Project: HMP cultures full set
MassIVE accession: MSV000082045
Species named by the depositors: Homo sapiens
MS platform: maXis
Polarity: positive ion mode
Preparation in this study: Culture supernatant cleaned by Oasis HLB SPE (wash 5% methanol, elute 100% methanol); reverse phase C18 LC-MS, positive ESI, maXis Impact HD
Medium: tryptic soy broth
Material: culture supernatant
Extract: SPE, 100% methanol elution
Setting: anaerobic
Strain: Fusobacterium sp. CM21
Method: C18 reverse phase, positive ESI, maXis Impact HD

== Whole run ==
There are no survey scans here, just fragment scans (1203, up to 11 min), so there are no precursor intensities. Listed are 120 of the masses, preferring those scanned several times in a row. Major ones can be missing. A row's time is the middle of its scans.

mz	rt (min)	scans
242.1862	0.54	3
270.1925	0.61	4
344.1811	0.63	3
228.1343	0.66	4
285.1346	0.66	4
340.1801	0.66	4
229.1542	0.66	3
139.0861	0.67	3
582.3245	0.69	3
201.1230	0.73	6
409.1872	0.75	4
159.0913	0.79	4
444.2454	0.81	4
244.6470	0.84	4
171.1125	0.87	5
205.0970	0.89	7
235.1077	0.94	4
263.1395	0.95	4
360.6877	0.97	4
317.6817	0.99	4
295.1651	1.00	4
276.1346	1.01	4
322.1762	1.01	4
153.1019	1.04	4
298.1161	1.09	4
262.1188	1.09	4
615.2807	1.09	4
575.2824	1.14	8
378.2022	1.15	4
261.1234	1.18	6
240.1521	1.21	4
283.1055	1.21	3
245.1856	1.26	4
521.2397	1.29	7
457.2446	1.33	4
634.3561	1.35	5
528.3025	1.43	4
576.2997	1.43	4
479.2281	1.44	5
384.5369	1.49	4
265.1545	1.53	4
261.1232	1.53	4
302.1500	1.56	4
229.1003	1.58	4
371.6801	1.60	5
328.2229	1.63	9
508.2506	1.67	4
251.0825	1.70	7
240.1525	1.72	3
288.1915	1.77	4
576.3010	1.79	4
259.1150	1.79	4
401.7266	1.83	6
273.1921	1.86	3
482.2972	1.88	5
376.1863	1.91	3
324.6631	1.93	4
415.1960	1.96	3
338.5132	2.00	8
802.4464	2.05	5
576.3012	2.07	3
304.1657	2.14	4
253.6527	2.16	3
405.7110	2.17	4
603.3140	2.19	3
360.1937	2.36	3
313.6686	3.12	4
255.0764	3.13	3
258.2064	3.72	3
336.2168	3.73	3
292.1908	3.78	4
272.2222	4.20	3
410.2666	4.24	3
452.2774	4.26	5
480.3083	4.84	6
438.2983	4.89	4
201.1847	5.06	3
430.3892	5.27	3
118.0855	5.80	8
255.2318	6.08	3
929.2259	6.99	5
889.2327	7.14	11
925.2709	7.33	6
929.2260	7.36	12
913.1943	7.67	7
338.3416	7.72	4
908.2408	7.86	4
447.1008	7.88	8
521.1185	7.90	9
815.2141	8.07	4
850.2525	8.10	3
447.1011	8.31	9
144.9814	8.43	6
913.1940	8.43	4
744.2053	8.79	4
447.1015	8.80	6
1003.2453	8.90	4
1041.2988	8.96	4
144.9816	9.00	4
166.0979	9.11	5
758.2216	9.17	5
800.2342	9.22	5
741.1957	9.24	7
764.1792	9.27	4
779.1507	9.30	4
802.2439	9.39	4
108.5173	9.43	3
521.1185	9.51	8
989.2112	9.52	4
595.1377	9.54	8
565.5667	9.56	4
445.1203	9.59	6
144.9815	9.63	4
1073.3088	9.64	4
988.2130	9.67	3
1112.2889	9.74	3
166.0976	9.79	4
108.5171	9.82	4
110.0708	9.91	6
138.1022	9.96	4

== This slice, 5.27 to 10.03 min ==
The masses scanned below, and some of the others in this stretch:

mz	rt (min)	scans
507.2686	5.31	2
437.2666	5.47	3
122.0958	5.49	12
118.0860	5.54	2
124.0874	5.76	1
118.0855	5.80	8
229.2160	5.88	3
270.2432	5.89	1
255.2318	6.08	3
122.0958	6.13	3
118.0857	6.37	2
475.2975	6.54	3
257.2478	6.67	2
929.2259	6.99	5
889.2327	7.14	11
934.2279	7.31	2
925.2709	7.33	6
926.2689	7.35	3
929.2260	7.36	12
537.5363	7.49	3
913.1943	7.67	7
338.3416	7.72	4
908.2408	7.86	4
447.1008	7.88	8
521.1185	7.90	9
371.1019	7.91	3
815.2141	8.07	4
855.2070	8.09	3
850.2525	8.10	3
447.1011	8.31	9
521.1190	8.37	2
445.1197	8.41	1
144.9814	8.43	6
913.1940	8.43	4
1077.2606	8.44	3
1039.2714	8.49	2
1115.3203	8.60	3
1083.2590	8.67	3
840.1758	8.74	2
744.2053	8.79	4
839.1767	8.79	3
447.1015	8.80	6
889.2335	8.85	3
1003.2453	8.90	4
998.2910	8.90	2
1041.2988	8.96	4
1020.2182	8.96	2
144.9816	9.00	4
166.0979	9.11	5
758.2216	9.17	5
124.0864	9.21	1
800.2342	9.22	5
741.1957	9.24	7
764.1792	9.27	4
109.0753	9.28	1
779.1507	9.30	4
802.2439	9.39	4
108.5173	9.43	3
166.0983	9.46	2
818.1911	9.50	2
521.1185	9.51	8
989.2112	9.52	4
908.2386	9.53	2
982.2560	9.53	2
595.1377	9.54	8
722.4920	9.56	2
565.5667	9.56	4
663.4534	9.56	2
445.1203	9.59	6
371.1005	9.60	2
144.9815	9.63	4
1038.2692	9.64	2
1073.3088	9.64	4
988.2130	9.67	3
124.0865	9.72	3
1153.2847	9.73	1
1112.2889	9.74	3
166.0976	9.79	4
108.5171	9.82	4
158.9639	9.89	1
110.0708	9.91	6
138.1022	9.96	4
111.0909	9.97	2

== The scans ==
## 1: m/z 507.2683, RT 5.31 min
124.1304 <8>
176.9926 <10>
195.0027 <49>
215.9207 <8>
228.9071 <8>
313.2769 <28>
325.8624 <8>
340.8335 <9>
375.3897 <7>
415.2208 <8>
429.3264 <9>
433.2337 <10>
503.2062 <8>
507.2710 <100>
Assigned ions: 195.0027 C3H9NaO6P+, 176.9926 C3H7NaO5P+. Ion formula probably C22H45NaO9P+.

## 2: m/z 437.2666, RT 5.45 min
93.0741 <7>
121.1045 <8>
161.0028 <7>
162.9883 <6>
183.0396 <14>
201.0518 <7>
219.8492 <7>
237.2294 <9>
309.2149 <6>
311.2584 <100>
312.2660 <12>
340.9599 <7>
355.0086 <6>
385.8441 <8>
Peaks explained: 311.2584 C19H35O3+, 201.0518 C5H14O6P+. Ion C21H42O7P+, likely [M+H]+ of C21H41O7P; structure open. (p = 0.73) Class: Glycerophospholipids.

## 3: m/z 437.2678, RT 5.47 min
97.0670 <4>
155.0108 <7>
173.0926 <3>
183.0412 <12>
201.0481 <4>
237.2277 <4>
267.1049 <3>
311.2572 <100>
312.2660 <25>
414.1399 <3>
Ion formula probably C21H42O7P+. A better scan would help confirm this. (p = 0.72)

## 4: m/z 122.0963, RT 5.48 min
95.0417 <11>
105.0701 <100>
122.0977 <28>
Precursor loses NH3 to 105.0701. The ion is C8H12N+. A better scan would help confirm this. (p = 0.95)

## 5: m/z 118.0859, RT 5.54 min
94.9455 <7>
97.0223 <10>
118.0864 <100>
Ion formula probably C5H12NO2+. A better scan would help confirm this.

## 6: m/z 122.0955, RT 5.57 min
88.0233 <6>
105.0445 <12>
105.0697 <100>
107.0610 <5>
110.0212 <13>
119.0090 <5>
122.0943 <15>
Precursor loses NH3 to 105.0697. Ion formula probably C8H12N+. A better scan would help confirm this. (p = 0.81)

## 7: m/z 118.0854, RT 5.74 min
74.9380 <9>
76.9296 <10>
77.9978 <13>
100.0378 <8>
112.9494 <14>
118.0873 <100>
Ion formula probably C5H12NO2+. A better scan would help confirm this.

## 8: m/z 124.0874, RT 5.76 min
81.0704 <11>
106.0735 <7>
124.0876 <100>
Ion formula probably C6H10N3+. A better scan would help confirm this.

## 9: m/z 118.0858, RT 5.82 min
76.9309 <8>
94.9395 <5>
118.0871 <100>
Ion formula probably C5H12NO2+. A better scan would help confirm this.

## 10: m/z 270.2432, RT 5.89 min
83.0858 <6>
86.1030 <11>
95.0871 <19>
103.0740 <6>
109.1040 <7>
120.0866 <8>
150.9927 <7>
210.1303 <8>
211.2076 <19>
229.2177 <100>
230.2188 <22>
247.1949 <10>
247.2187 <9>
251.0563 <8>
The ion is C16H32NO2+.

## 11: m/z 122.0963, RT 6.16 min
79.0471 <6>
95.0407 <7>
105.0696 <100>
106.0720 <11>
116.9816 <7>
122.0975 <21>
The ion is C8H12N+. (p = 1.00)

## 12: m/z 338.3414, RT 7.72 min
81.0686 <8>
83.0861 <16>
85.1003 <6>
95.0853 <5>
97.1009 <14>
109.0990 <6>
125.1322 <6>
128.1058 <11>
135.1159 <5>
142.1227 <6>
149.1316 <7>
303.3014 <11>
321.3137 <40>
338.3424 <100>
Assigned ions: 321.3137 C22H41O+, 83.0861 C6H11+. Ion C22H44NO+, likely [M+H]+ of C22H43NO; structure open. (p = 0.95) Class: Fatty Acyls.

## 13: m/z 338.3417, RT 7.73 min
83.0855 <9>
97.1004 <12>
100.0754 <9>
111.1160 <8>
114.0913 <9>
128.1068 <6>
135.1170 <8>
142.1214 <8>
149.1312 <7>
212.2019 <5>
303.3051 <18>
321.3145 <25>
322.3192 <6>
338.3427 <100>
Ion C22H44NO+, likely [M+H]+ of C22H43NO; structure open. (p = 0.97) Class: Fatty Acyls.

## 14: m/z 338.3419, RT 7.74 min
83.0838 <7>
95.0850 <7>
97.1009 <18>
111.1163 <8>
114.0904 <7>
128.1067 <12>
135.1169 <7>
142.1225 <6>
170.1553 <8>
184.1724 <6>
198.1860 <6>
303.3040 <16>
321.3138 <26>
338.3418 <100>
Fragment formulas: 321.3138 C22H41O+, 303.3040 C22H39+, 97.1009 C7H13+. C22H43NO, seen as [M+H]+: FA 22:1 amide. (fatty acid amide)

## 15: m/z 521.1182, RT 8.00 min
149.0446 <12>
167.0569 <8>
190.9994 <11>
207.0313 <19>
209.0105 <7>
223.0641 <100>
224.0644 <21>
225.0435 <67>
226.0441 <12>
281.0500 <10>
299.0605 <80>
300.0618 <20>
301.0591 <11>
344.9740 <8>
Likely siloxane background ion. (p = 0.95)

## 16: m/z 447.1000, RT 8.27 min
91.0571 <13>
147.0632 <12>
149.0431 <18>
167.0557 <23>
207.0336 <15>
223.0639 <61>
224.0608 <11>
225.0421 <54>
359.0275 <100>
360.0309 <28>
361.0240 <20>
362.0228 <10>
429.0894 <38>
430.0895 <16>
Likely siloxane background ion. (p = 0.95)

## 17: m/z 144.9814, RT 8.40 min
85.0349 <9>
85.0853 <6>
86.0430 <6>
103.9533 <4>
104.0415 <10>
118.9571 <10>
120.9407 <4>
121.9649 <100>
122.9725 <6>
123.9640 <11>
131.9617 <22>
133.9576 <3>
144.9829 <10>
Likely inorganic or metal-containing ion. (p = 0.80)

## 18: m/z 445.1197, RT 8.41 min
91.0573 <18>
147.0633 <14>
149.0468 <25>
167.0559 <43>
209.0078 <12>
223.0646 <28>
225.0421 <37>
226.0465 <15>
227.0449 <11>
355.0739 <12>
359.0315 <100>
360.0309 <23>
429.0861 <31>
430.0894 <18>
Likely siloxane background ion. (p = 0.95)

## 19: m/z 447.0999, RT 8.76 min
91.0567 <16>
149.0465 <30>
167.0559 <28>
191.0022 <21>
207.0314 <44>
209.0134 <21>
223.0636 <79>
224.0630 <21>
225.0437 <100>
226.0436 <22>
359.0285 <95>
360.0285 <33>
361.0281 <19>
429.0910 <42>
Likely siloxane background ion. (p = 0.95)

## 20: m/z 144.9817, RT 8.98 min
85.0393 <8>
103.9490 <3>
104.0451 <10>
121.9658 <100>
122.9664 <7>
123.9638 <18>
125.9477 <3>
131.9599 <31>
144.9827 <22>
Likely inorganic or metal-containing ion. (p = 0.80)

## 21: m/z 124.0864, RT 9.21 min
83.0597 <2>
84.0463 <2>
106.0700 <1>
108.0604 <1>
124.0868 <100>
Ion formula probably C6H10N3+.

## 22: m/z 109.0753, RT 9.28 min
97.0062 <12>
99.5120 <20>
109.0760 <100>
Ion formula probably C6H9N2+. A better scan would help confirm this.

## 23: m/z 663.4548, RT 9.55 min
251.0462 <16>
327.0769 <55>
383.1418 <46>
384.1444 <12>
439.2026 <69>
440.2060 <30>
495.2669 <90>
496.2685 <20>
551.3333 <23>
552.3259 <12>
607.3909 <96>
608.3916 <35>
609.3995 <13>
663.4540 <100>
Fragments: 607.3909 C38H56O4P+, 495.2669 C30H40O4P+, 439.2026 C26H32O4P+, 383.1418 C22H24O4P+, 327.0769 C18H16O4P+. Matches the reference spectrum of Tris(2,4-di-tert-butylphenyl)phosphate. Formula C42H63O4P, ion [M+H]+, structure CC(C)(C)c1ccc(OP(=O)(Oc2ccc(C(C)(C)C)cc2C(C)(C)C)Oc2ccc(C(C)(C)C)cc2C(C)(C)C)c(C(C)(C)C)c1. (Organic acids and derivatives / Organic phosphoric acids and derivatives)

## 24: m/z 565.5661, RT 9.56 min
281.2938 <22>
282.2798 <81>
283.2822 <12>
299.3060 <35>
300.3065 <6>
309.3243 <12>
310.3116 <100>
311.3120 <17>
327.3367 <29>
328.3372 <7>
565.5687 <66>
[M+H]+ of C36H72N2O2; probably N-[2-(hexadecanoylamino)ethyl]octadecanamide, CCCCCCCCCCCCCCCCCC(=O)NCCNC(=O)CCCCCCCCCCCCCCC or a near isomer. (p = 0.73) Class: Fatty Acyls.

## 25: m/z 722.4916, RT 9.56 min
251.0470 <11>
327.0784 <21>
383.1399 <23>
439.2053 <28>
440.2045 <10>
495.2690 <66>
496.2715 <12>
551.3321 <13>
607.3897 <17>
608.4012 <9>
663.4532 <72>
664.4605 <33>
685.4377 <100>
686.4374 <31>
Ion formula probably C44H69NO5P+.

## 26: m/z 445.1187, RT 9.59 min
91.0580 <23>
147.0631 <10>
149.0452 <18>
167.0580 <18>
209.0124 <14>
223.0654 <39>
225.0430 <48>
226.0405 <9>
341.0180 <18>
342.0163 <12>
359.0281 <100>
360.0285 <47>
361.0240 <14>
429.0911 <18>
Likely siloxane background ion. (p = 0.53)

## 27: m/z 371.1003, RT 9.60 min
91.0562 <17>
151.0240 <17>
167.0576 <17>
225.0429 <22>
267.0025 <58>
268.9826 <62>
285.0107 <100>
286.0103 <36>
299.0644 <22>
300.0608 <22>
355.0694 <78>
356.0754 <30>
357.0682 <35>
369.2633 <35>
Likely siloxane background ion. (p = 0.95)

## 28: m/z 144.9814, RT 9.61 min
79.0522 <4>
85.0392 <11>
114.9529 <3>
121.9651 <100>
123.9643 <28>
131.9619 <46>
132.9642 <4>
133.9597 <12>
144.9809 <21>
Likely inorganic or metal-containing ion. (p = 0.80)

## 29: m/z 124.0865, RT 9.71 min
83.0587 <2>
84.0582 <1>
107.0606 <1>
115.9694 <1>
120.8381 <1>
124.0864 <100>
Precursor loses NH3 to 107.0606. The ion is C6H10N3+. A better scan would help confirm this.

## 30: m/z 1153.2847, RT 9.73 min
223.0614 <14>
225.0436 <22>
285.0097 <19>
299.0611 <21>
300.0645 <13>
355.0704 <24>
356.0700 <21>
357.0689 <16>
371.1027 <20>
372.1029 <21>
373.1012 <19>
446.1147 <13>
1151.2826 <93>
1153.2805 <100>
Likely siloxane background ion. (p = 0.95)

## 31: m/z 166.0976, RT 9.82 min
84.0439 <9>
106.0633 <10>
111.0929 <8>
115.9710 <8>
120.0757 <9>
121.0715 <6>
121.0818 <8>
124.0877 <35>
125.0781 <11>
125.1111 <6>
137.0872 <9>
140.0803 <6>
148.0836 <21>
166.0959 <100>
Precursor loses C2H2O to 124.0877. Fragment formulas: 140.0803 C6H10N3O+, 84.0439 C4H6NO+. Ion formula probably C8H12N3O+.

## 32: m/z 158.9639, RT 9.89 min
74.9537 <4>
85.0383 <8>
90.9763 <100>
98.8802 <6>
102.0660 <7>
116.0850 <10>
Likely salt cluster ion. A better scan would help confirm this. (p = 0.94)

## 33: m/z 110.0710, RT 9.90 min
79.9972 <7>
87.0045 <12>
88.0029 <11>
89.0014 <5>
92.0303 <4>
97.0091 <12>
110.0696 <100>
Ion formula probably C5H8N3+.

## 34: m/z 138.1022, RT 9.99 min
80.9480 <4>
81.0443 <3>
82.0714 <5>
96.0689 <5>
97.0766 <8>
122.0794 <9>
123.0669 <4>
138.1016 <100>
Assigned ions: 97.0766 C5H9N2+, 81.0443 C4H5N2+. Ion formula probably C7H12N3+.

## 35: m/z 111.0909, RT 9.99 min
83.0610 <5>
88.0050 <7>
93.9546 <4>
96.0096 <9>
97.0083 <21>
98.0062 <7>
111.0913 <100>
The ion is C6H11N2+. A better scan would help confirm this.

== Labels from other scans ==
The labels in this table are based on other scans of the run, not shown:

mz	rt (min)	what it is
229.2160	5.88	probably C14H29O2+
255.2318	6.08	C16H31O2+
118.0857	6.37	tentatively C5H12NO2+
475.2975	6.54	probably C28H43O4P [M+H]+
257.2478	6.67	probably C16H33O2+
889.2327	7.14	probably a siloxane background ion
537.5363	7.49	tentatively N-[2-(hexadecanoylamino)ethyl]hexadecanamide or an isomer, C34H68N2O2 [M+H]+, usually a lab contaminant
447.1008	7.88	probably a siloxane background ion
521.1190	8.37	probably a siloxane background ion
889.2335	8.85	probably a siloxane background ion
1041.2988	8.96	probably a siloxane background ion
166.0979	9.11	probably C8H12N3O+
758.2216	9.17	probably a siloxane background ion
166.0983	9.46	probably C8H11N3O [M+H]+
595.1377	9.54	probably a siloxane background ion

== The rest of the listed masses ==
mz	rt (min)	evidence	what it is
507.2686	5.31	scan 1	tentatively C22H45NaO9P+
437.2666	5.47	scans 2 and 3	probably C21H41O7P [M+H]+
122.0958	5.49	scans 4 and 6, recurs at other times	probably C8H12N+ (perhaps background, or a peak's tail)
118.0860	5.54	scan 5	tentatively C5H12NO2+
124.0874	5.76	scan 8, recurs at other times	tentatively C6H10N3+ (perhaps background, or a peak's tail)
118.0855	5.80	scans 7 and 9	tentatively C5H12NO2+
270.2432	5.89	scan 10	probably C16H32NO2+
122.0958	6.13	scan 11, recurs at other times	C8H12N+ (perhaps background, or a peak's tail)
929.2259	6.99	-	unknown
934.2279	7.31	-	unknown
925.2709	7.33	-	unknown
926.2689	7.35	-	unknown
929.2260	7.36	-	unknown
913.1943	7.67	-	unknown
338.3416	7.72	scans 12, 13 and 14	putatively FA 22:1 amide, C22H43NO [M+H]+, usually a lab contaminant
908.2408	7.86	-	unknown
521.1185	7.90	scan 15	probably a siloxane background ion
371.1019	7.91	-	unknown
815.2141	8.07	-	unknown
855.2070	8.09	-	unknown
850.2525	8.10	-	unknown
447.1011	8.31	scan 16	probably a siloxane background ion
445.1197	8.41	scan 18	probably a siloxane background ion
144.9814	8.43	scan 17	probably an inorganic or metal-containing ion
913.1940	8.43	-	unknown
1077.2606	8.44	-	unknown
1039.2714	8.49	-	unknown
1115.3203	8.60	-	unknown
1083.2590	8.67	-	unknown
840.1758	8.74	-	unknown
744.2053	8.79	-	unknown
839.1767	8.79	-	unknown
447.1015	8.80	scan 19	probably a siloxane background ion
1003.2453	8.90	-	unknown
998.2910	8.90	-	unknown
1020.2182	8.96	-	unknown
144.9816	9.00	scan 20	probably an inorganic or metal-containing ion
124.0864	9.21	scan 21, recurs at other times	tentatively C6H10N3+ (perhaps background, or a peak's tail)
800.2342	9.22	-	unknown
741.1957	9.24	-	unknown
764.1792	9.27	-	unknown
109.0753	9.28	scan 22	tentatively C6H9N2+
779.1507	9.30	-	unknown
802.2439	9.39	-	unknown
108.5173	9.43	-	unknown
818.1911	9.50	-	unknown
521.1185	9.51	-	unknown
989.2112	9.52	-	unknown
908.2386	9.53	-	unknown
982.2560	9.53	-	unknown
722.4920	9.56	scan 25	tentatively C44H69NO5P+
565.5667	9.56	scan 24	likely N-[2-(hexadecanoylamino)ethyl]octadecanamide or an isomer, C36H72N2O2 [M+H]+, usually a lab contaminant
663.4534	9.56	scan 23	putatively Tris(2,4-di-tert-butylphenyl)phosphate, C42H63O4P [M+H]+, usually a lab contaminant
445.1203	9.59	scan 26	probably a siloxane background ion
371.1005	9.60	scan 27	probably a siloxane background ion
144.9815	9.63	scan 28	probably an inorganic or metal-containing ion
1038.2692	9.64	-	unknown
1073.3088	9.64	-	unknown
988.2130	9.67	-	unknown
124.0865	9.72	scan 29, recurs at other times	probably C6H10N3+ (perhaps background, or a peak's tail)
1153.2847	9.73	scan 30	probably a siloxane background ion
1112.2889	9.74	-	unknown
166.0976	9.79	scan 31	tentatively C8H12N3O+
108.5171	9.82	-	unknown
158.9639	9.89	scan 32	probably a salt cluster ion
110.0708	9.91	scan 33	tentatively C5H8N3+
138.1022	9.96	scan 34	tentatively C7H12N3+
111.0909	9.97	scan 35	probably C6H11N2+